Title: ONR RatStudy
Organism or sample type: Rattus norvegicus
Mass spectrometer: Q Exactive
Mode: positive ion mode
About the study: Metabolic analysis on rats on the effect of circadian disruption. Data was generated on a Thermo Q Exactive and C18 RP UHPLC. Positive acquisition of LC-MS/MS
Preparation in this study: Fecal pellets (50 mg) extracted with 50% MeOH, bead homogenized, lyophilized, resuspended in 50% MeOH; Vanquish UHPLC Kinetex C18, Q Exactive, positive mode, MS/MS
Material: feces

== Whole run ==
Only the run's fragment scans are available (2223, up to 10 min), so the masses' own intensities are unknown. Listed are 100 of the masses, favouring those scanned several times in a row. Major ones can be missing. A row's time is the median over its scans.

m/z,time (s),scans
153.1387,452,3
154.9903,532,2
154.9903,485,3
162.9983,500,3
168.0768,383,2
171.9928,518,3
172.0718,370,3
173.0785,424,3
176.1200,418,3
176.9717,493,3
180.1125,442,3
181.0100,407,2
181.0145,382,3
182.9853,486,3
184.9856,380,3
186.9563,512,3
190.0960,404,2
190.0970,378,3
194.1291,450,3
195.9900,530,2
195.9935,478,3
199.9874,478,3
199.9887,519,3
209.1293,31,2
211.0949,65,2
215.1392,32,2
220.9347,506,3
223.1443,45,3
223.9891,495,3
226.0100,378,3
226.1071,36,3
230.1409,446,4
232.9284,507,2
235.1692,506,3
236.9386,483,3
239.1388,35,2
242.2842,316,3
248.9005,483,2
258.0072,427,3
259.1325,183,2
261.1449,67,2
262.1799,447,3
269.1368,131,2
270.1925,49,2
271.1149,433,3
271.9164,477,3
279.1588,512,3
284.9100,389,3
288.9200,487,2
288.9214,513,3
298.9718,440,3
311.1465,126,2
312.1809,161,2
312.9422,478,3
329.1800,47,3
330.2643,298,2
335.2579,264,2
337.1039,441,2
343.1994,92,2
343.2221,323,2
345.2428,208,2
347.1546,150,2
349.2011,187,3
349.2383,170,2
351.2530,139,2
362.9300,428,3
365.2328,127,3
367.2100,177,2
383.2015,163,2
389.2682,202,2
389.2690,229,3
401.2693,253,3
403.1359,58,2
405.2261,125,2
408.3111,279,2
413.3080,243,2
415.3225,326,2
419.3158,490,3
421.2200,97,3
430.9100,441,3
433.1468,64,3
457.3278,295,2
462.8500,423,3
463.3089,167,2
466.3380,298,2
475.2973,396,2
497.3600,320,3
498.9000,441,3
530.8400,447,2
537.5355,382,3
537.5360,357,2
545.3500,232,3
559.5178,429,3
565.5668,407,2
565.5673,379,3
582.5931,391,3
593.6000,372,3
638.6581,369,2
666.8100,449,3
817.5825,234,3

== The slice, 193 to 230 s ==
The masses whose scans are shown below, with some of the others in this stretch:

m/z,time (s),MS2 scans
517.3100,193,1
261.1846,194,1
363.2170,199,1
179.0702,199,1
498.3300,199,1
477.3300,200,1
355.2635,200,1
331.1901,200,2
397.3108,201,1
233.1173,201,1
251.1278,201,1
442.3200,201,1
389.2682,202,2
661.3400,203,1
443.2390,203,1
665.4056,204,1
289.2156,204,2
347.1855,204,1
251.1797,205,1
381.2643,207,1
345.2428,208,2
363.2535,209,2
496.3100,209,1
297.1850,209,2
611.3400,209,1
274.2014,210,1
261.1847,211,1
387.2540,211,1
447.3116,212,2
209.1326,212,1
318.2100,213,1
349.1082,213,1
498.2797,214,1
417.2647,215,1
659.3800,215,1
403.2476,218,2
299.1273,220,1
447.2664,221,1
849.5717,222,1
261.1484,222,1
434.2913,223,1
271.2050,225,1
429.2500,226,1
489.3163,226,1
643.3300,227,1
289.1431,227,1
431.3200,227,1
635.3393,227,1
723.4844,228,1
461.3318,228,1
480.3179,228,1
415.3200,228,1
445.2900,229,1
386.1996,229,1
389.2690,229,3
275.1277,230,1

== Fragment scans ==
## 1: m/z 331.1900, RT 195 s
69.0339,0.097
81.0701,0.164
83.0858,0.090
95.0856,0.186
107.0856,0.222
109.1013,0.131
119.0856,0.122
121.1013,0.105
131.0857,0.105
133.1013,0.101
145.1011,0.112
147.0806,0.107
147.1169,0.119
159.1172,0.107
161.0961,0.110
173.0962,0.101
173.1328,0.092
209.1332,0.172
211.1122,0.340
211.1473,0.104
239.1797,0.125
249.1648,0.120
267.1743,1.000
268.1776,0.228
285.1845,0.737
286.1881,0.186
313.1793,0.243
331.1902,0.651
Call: Ion formula C20H27O4+; adduct and structure open. Confidence 1.00.
Annotated peaks: 331.1902 C20H27O4+ precursor; 313.1793 C20H25O3+ loss of H2O; 285.1845 C19H25O2+ loss of CH2O2; 267.1743 C19H23O+ loss of CH2O2 + H2O; 249.1648 C19H21+; 239.1797 C18H23+ loss of C2H4O4; 211.1473 C16H19+ loss of C4H8O4; 211.1122 C15H15O+ loss of C5H12O3; 209.1332 C16H17+ loss of C4H10O4; 173.1328 C13H17+ loss of C7H10O4; 173.0962 C12H13O+ loss of C8H14O3; 161.0961 C11H13O+ loss of C9H14O3; 159.1172 C12H15+ loss of C8H12O4; 147.1169 C11H15+ loss of C9H12O4; 147.0806 C10H11O+ loss of C10H16O3; 145.1011 C11H13+ loss of C9H14O4; 133.1013 C10H13+ loss of C10H14O4; 131.0857 C10H11+; 121.1013 C9H13+; 119.0856 C9H11+; 109.1013 C8H13+; 107.0856 C8H11+; 95.0856 C7H11+; 83.0858 C6H11+; 81.0701 C6H9+; 69.0339 C4H5O+

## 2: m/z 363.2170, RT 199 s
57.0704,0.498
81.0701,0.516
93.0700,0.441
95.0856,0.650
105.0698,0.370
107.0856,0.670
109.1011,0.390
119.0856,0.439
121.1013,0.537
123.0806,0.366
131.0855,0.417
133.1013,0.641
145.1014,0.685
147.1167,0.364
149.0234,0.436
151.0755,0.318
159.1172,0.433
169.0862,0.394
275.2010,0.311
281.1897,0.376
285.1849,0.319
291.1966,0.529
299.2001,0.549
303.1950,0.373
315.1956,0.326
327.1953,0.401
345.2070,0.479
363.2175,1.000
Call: C21H31O5+; most likely C21H30O5 as [M+H]+. No structure assigned. Confidence 0.91.
Annotated peaks: 363.2175 C21H31O5+ precursor; 345.2070 C21H29O4+ loss of H2O; 327.1953 C21H27O3+ loss of 2 H2O; 315.1956 C20H27O3+ loss of CH4O2; 303.1950 C19H27O3+ loss of C2H4O2; 299.2001 C20H27O2+ loss of CH2O2 + H2O; 291.1966 C18H27O3+ loss of C3H4O2; 285.1849 C19H25O2+ loss of C2H6O3; 281.1897 C20H25O+; 275.2010 C18H27O2+ loss of C3H4O3; 169.0862 C9H13O3+ loss of C12H18O2; 159.1172 C12H15+; 151.0755 C9H11O2+; 149.0234 C8H5O3+; 147.1167 C11H15+; 145.1014 C11H13+; 133.1013 C10H13+; 131.0855 C10H11+; 123.0806 C8H11O+; 121.1013 C9H13+; 119.0856 C9H11+; 109.1011 C8H13+; 107.0856 C8H11+; 105.0698 C8H9+; 95.0856 C7H11+; 93.0700 C7H9+; 81.0701 C6H9+; 57.0704 C4H9+

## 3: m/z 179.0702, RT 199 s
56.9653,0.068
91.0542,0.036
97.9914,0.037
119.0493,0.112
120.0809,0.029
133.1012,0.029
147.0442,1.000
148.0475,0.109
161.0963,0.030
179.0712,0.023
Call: Mass differences fit CH4O to 147.0442, C2H4O2 to 119.0493. Candidate ion formulas, none certain: C10H11O3+ 0.84. Top candidate: [M+H]+ of C10H10O3. Under C10H11O3+: assigned product ions: 147.0442 C9H7O2+, 119.0493 C8H7O+. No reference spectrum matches.

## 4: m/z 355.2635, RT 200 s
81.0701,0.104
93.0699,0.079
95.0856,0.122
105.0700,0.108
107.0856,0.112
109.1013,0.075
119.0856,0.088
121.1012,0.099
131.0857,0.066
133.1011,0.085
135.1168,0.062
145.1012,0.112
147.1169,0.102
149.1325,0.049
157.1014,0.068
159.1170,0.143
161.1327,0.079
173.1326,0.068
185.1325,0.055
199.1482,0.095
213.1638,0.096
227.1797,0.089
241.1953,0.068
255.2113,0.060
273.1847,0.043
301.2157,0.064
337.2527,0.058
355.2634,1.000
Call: Ion formula C24H35O2+; adduct and structure open. Confidence 1.00.
Annotated peaks: 355.2634 C24H35O2+ precursor; 337.2527 C24H33O+ loss of H2O; 301.2157 C20H29O2+ loss of C4H6; 273.1847 C18H25O2+ loss of C6H10; 255.2113 C19H27+ loss of C5H8O2; 241.1953 C18H25+ loss of C6H10O2; 227.1797 C17H23+ loss of C7H12O2; 213.1638 C16H21+ loss of C8H14O2; 199.1482 C15H19+ loss of C9H16O2; 185.1325 C14H17+ loss of C10H18O2; 173.1326 C13H17+ loss of C11H18O2; 161.1327 C12H17+ loss of C12H18O2; 159.1170 C12H15+ loss of C12H20O2; 157.1014 C12H13+ loss of C12H22O2; 149.1325 C11H17+; 147.1169 C11H15+; 145.1012 C11H13+; 135.1168 C10H15+; 133.1011 C10H13+; 131.0857 C10H11+; 121.1012 C9H13+; 119.0856 C9H11+; 109.1013 C8H13+; 107.0856 C8H11+; 105.0700 C8H9+; 95.0856 C7H11+; 93.0699 C7H9+; 81.0701 C6H9+

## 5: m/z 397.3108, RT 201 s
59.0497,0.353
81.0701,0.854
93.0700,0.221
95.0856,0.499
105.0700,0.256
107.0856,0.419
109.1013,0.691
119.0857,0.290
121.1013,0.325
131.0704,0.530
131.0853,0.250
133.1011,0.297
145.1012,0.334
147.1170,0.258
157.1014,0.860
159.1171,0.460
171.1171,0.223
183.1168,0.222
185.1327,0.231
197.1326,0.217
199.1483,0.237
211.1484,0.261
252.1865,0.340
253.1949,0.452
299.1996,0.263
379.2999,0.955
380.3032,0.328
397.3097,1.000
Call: Ion formula C27H41O2+; adduct and structure open. Confidence 1.00.
Annotated peaks: 397.3097 C27H41O2+ precursor; 379.2999 C27H39O+ loss of H2O; 299.1996 C20H27O2+ loss of C7H14; 253.1949 C19H25+ loss of C8H16O2; 252.1865 C19H24+•; 211.1484 C16H19+ loss of C11H22O2; 199.1483 C15H19+ loss of C12H22O2; 197.1326 C15H17+; 185.1327 C14H17+; 183.1168 C14H15+; 171.1171 C13H15+; 159.1171 C12H15+; 157.1014 C12H13+; 147.1170 C11H15+; 145.1012 C11H13+; 133.1011 C10H13+; 131.0853 C10H11+; 121.1013 C9H13+; 119.0857 C9H11+; 109.1013 C8H13+; 107.0856 C8H11+; 105.0700 C8H9+; 95.0856 C7H11+; 93.0700 C7H9+; 81.0701 C6H9+; 59.0497 C3H7O+

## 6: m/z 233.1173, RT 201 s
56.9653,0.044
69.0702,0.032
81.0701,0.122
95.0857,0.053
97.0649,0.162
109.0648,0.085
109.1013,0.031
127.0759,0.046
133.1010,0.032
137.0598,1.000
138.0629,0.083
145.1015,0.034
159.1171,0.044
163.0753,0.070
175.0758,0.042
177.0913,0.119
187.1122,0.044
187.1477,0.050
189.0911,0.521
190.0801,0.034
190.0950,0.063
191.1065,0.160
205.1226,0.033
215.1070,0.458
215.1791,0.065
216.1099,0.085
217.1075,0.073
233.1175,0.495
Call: Ion formula C14H17O3+; adduct and structure open. Confidence 1.00.
Annotated peaks: 233.1175 C14H17O3+ precursor; 215.1070 C14H15O2+ loss of H2O; 191.1065 C12H15O2+ loss of C2H2O; 189.0911 C12H13O2+ loss of C2H4O; 187.1122 C13H15O+ loss of CH2O2; 177.0913 C11H13O2+ loss of C3H4O; 175.0758 C11H11O2+ loss of C3H6O; 163.0753 C10H11O2+ loss of C4H6O; 159.1171 C12H15+ loss of C2H2O3; 137.0598 C8H9O2+ loss of C6H8O; 127.0759 C7H11O2+ loss of C7H6O; 109.0648 C7H9O+ loss of C7H8O2; 97.0649 C6H9O+ loss of C8H8O2; 95.0857 C7H11+ loss of C7H6O3; 81.0701 C6H9+ loss of C8H8O3

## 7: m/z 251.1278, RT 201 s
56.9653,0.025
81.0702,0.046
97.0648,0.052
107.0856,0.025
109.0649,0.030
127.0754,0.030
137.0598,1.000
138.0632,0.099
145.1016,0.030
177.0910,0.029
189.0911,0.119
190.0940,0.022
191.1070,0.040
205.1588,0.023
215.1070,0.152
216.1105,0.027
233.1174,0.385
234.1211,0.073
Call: Ion formula C14H19O4+; adduct and structure open. Confidence 1.00.
Annotated peaks: 233.1174 C14H17O3+ loss of H2O; 215.1070 C14H15O2+ loss of 2 H2O; 191.1070 C12H15O2+ loss of C2H4O2; 189.0911 C12H13O2+ loss of C2H6O2; 137.0598 C8H9O2+ loss of C6H10O2; 97.0648 C6H9O+ loss of C8H10O3; 81.0702 C6H9+ loss of C8H10O4

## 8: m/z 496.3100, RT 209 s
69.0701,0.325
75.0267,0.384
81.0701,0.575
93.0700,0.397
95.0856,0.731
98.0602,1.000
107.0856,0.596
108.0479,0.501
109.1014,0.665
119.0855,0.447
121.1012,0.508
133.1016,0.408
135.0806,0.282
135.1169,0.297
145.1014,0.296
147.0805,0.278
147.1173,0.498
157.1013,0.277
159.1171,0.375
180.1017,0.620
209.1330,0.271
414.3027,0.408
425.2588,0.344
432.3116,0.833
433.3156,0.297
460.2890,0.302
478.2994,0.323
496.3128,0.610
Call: Ion formula C27H46NO5S+; adduct and structure open. Confidence 0.98. Likely class: Steroids and steroid derivatives.
Annotated peaks: 496.3128 C27H46NO5S+ precursor; 478.2994 C27H44NO4S+ loss of H2O; 460.2890 C27H42NO3S+ loss of 2 H2O; 432.3116 C26H42NO4+ loss of CH4OS; 425.2588 C23H39NO4S+•; 209.1330 C16H17+; 180.1017 C10H14NO2+; 159.1171 C12H15+; 157.1013 C12H13+; 147.1173 C11H15+; 147.0805 C10H11O+; 145.1014 C11H13+; 135.1169 C10H15+; 135.0806 C9H11O+; 133.1016 C10H13+; 121.1012 C9H13+; 119.0855 C9H11+; 109.1014 C8H13+; 108.0479 C3H10NOS+; 107.0856 C8H11+; 98.0602 C5H8NO+; 95.0856 C7H11+; 93.0700 C7H9+; 81.0701 C6H9+; 75.0267 C3H7S+; 69.0701 C5H9+

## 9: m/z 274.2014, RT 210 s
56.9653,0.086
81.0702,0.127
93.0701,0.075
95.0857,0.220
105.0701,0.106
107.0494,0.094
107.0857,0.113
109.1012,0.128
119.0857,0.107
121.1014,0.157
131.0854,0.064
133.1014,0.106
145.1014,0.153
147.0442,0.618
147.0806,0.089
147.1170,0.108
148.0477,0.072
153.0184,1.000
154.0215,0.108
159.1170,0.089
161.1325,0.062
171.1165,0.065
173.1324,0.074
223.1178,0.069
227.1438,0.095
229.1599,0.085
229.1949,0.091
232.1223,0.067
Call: C14H28NO4+; most likely C14H24O4 as [M+NH4]+. No structure assigned.

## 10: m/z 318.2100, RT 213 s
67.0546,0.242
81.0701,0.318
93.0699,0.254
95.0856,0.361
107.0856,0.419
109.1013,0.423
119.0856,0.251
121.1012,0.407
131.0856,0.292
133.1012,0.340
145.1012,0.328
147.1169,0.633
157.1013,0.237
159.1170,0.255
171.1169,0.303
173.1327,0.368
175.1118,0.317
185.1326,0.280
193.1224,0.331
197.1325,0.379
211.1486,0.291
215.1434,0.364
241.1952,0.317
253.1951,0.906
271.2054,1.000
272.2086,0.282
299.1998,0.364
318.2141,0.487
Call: Fragments with one fitting formula: 109.1013 C8H13+, 107.0856 C8H11+, 95.0856 C7H11+, 93.0699 C7H9+, 81.0701 C6H9+, 67.0546 C5H7+. No formula scored well. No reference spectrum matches.

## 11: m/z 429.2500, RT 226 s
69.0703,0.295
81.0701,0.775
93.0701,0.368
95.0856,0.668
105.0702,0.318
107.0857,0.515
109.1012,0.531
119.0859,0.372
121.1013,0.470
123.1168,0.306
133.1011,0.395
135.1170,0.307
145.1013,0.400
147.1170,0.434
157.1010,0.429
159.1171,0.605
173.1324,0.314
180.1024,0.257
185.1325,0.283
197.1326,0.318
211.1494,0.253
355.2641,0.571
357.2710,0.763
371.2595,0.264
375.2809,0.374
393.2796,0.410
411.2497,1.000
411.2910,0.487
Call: Fragments with one fitting formula: 173.1324 C13H17+, 159.1171 C12H15+, 157.1010 C12H13+, 147.1170 C11H15+, 145.1013 C11H13+, 135.1170 C10H15+, 133.1011 C10H13+, 123.1168 C9H15+, 121.1013 C9H13+, 119.0859 C9H11+, 109.1012 C8H13+, 107.0857 C8H11+, 105.0702 C8H9+, 95.0856 C7H11+, 93.0701 C7H9+, 81.0701 C6H9+, 69.0703 C5H9+. No formula scored well. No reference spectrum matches.

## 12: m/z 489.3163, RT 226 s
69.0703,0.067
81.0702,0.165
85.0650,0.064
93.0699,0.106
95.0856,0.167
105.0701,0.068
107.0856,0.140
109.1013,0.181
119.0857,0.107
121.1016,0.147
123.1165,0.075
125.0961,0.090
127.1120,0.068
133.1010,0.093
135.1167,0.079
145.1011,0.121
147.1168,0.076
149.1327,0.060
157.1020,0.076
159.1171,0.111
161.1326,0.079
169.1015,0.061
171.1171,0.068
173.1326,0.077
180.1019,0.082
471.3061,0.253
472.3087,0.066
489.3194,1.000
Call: C27H46NaO6+; most likely C27H46O6 as [M+Na]+. No structure assigned. Confidence 0.76.
Annotated peaks: 489.3194 C27H46NaO6+ precursor; 471.3061 C27H44NaO5+ loss of H2O; 173.1326 C13H17+; 171.1171 C13H15+; 169.1015 C13H13+; 161.1326 C12H17+; 159.1171 C12H15+; 157.1020 C12H13+; 149.1327 C11H17+; 147.1168 C11H15+; 145.1011 C11H13+; 135.1167 C10H15+; 133.1010 C10H13+; 127.1120 C8H15O+; 125.0961 C8H13O+; 123.1165 C9H15+; 121.1016 C9H13+; 119.0857 C9H11+; 109.1013 C8H13+; 107.0856 C8H11+; 105.0701 C8H9+; 95.0856 C7H11+; 93.0699 C7H9+; 85.0650 C5H9O+; 81.0702 C6H9+; 69.0703 C5H9+

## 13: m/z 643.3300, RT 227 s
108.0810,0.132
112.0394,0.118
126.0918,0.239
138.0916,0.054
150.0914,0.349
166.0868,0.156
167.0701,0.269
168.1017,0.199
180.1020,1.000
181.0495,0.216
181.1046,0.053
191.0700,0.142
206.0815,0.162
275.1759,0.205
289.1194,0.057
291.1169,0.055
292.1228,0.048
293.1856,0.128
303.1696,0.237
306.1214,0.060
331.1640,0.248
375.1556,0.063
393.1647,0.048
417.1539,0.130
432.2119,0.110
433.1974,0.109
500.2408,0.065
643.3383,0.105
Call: Fragments with one fitting formula: 126.0918 C7H12NO+, 112.0394 C5H6NO2+, 108.0810 C7H10N+. No formula scored well. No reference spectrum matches.

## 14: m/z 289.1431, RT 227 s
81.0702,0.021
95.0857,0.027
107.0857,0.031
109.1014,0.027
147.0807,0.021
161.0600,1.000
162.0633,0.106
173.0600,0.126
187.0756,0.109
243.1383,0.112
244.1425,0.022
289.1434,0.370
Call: Tentatively CC1(C(=O)O)CCCC2(C)c3ccc(O)cc3C(=O)CC12 (C17H20O4, [M+H]+). Confidence 0.65. Likely class: Prenol lipids.
Annotated peaks: 289.1434 C17H21O4+ precursor; 243.1383 C16H19O2+ loss of CH2O2; 187.0756 C12H11O2+ loss of C5H10O2; 173.0600 C11H9O2+ loss of C6H12O2; 161.0600 C10H9O2+ loss of C7H12O2
Possible structures for C17H20O4 [M+H]+ (probability): 65% CC1(C(=O)O)CCCC2(C)c3ccc(O)cc3C(=O)CC12; 3% CC1(C(=O)O)CCCC2(C)c3cc(O)ccc3C(=O)CC12 (in silico); 32% other

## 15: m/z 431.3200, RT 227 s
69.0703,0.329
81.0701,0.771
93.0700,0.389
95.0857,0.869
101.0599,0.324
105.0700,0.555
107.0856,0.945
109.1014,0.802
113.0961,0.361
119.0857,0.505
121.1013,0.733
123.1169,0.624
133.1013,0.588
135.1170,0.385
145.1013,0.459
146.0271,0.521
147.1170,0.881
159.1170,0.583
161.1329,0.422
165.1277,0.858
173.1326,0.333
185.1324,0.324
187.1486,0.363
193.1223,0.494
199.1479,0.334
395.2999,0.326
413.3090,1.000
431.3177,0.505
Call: Mass differences fit H2O to 413.3090, 2 H2O to 395.2999. Fragments with one fitting formula: 173.1326 C13H17+, 161.1329 C12H17+, 159.1170 C12H15+, 147.1170 C11H15+, 145.1013 C11H13+, 135.1170 C10H15+, 133.1013 C10H13+, 123.1169 C9H15+, 121.1013 C9H13+, 119.0857 C9H11+, 109.1014 C8H13+, 107.0856 C8H11+, 105.0700 C8H9+, 95.0857 C7H11+, 93.0700 C7H9+, 81.0701 C6H9+, 69.0703 C5H9+. Candidate ion formulas, none certain: C24H47O4S+ 0.24. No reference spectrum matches.

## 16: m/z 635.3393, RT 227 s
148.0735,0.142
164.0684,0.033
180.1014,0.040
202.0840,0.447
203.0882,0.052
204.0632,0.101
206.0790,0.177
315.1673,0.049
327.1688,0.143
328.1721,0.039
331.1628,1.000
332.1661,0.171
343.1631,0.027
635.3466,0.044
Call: C33H48N4NaO7+; most likely C33H48N4O7 as [M+Na]+. No structure assigned. Confidence 0.77. Likely class: Tetrapyrroles and derivatives. Another ion of the same compound would help confirm this.
Annotated peaks: 635.3466 C33H48N4NaO7+ precursor; 206.0790 C9H13NNaO3+; 204.0632 C9H11NNaO3+; 202.0840 C10H13NNaO2+; 180.1014 C10H14NO2+; 148.0735 C7H11NNaO+

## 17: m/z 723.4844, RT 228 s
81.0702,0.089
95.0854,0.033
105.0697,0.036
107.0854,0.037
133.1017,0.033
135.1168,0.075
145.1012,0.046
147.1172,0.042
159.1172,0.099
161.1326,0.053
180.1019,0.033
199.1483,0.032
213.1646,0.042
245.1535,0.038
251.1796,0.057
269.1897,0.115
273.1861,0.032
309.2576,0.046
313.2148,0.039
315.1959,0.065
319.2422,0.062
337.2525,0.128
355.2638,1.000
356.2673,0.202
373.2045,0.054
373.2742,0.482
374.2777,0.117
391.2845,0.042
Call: Fragments with one fitting formula: 161.1326 C12H17+, 159.1172 C12H15+, 135.1168 C10H15+, 81.0702 C6H9+. No formula scored well. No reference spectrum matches.

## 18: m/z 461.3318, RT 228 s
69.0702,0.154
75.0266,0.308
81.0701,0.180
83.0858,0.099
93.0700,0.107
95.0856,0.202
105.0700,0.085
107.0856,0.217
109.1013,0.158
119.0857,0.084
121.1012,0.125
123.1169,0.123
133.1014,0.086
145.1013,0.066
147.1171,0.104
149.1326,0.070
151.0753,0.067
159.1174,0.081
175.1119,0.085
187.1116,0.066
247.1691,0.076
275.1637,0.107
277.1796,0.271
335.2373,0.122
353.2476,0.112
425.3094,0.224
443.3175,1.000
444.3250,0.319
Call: Mass differences fit 2 H2O to 425.3094. Fragments with one fitting formula: 159.1174 C12H15+, 149.1326 C11H17+, 147.1171 C11H15+, 145.1013 C11H13+, 133.1014 C10H13+, 123.1169 C9H15+, 121.1012 C9H13+, 119.0857 C9H11+, 109.1013 C8H13+, 107.0856 C8H11+, 105.0700 C8H9+, 95.0856 C7H11+, 93.0700 C7H9+, 83.0858 C6H11+, 81.0701 C6H9+, 69.0702 C5H9+. No formula scored well. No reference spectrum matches.

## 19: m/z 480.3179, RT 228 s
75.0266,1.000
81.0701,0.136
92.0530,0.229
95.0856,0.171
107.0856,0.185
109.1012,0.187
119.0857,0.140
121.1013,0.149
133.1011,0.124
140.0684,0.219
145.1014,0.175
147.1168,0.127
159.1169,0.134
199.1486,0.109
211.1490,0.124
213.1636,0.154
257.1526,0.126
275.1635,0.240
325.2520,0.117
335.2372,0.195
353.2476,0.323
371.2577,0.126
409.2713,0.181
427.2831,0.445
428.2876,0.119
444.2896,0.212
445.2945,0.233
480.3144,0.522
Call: Fragments with one fitting formula: 159.1169 C12H15+, 147.1168 C11H15+, 145.1014 C11H13+, 133.1011 C10H13+, 121.1013 C9H13+, 119.0857 C9H11+, 109.1012 C8H13+, 107.0856 C8H11+, 95.0856 C7H11+, 81.0701 C6H9+. No formula scored well. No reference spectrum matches.

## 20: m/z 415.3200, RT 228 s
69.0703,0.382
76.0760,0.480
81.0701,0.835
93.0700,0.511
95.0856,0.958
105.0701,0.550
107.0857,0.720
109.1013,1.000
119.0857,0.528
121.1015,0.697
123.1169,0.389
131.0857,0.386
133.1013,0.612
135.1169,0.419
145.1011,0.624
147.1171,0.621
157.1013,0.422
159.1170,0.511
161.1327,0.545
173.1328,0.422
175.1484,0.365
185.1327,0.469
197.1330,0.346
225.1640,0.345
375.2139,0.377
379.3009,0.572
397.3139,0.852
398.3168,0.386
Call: Mass differences fit 2 H2O to 379.3009. Fragments with one fitting formula: 173.1328 C13H17+, 161.1327 C12H17+, 159.1170 C12H15+, 157.1013 C12H13+, 147.1171 C11H15+, 145.1011 C11H13+, 135.1169 C10H15+, 133.1013 C10H13+, 131.0857 C10H11+, 123.1169 C9H15+, 121.1015 C9H13+, 119.0857 C9H11+, 109.1013 C8H13+, 107.0857 C8H11+, 105.0701 C8H9+, 95.0856 C7H11+, 93.0700 C7H9+, 81.0701 C6H9+, 76.0760 C3H10NO+, 69.0703 C5H9+. No formula scored well. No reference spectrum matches.

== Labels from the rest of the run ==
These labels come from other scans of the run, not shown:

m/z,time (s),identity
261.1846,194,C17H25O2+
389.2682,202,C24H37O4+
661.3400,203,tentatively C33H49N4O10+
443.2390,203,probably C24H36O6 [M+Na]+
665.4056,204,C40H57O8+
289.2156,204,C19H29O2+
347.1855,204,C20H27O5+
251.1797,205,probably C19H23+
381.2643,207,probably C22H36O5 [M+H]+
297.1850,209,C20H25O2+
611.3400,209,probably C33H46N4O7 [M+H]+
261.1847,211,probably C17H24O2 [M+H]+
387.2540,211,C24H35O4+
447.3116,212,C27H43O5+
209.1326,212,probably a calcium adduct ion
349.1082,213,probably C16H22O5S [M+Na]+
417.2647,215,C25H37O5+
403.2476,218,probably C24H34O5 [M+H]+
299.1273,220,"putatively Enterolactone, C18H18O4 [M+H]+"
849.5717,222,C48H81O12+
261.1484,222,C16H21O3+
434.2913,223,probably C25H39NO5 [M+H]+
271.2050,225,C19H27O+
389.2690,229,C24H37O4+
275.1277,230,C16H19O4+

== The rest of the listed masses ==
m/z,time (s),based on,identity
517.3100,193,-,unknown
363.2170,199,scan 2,probably C21H30O5 [M+H]+
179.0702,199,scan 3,unknown
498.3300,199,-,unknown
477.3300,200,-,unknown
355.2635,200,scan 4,C24H35O2+
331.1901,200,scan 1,C20H27O4+
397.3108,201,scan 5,C27H41O2+
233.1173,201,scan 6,C14H17O3+
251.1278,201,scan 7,C14H19O4+
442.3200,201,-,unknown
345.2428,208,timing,probably [M+H-2H2O]+ of the molecule that gives 381.2643 (C22H36O5)
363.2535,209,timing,probably [M+H-H2O]+ of the molecule that gives 381.2643 (C22H36O5)
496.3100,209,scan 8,C27H46NO5S+
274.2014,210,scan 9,probably C14H24O4 [M+NH4]+
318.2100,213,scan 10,unknown
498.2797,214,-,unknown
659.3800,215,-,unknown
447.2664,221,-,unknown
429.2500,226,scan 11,unknown
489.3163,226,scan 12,probably C27H46O6 [M+Na]+
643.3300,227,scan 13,unknown
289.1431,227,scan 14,"tentatively CC1(C(=O)O)CCCC2(C)c3ccc(O)cc3C(=O)CC12, C17H20O4 [M+H]+"
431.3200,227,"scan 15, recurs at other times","unknown (perhaps background, or a peak's tail)"
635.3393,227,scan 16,probably C33H48N4O7 [M+Na]+
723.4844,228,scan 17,unknown
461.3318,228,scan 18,unknown
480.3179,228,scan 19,unknown
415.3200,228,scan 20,unknown
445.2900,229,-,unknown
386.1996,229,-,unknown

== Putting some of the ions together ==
- At 207 s, 3 masses probably come from one molecule, C22H36O5: 381.2643 [M+H]+, 363.2535 [M+H-H2O]+ and 345.2428 [M+H-2H2O]+.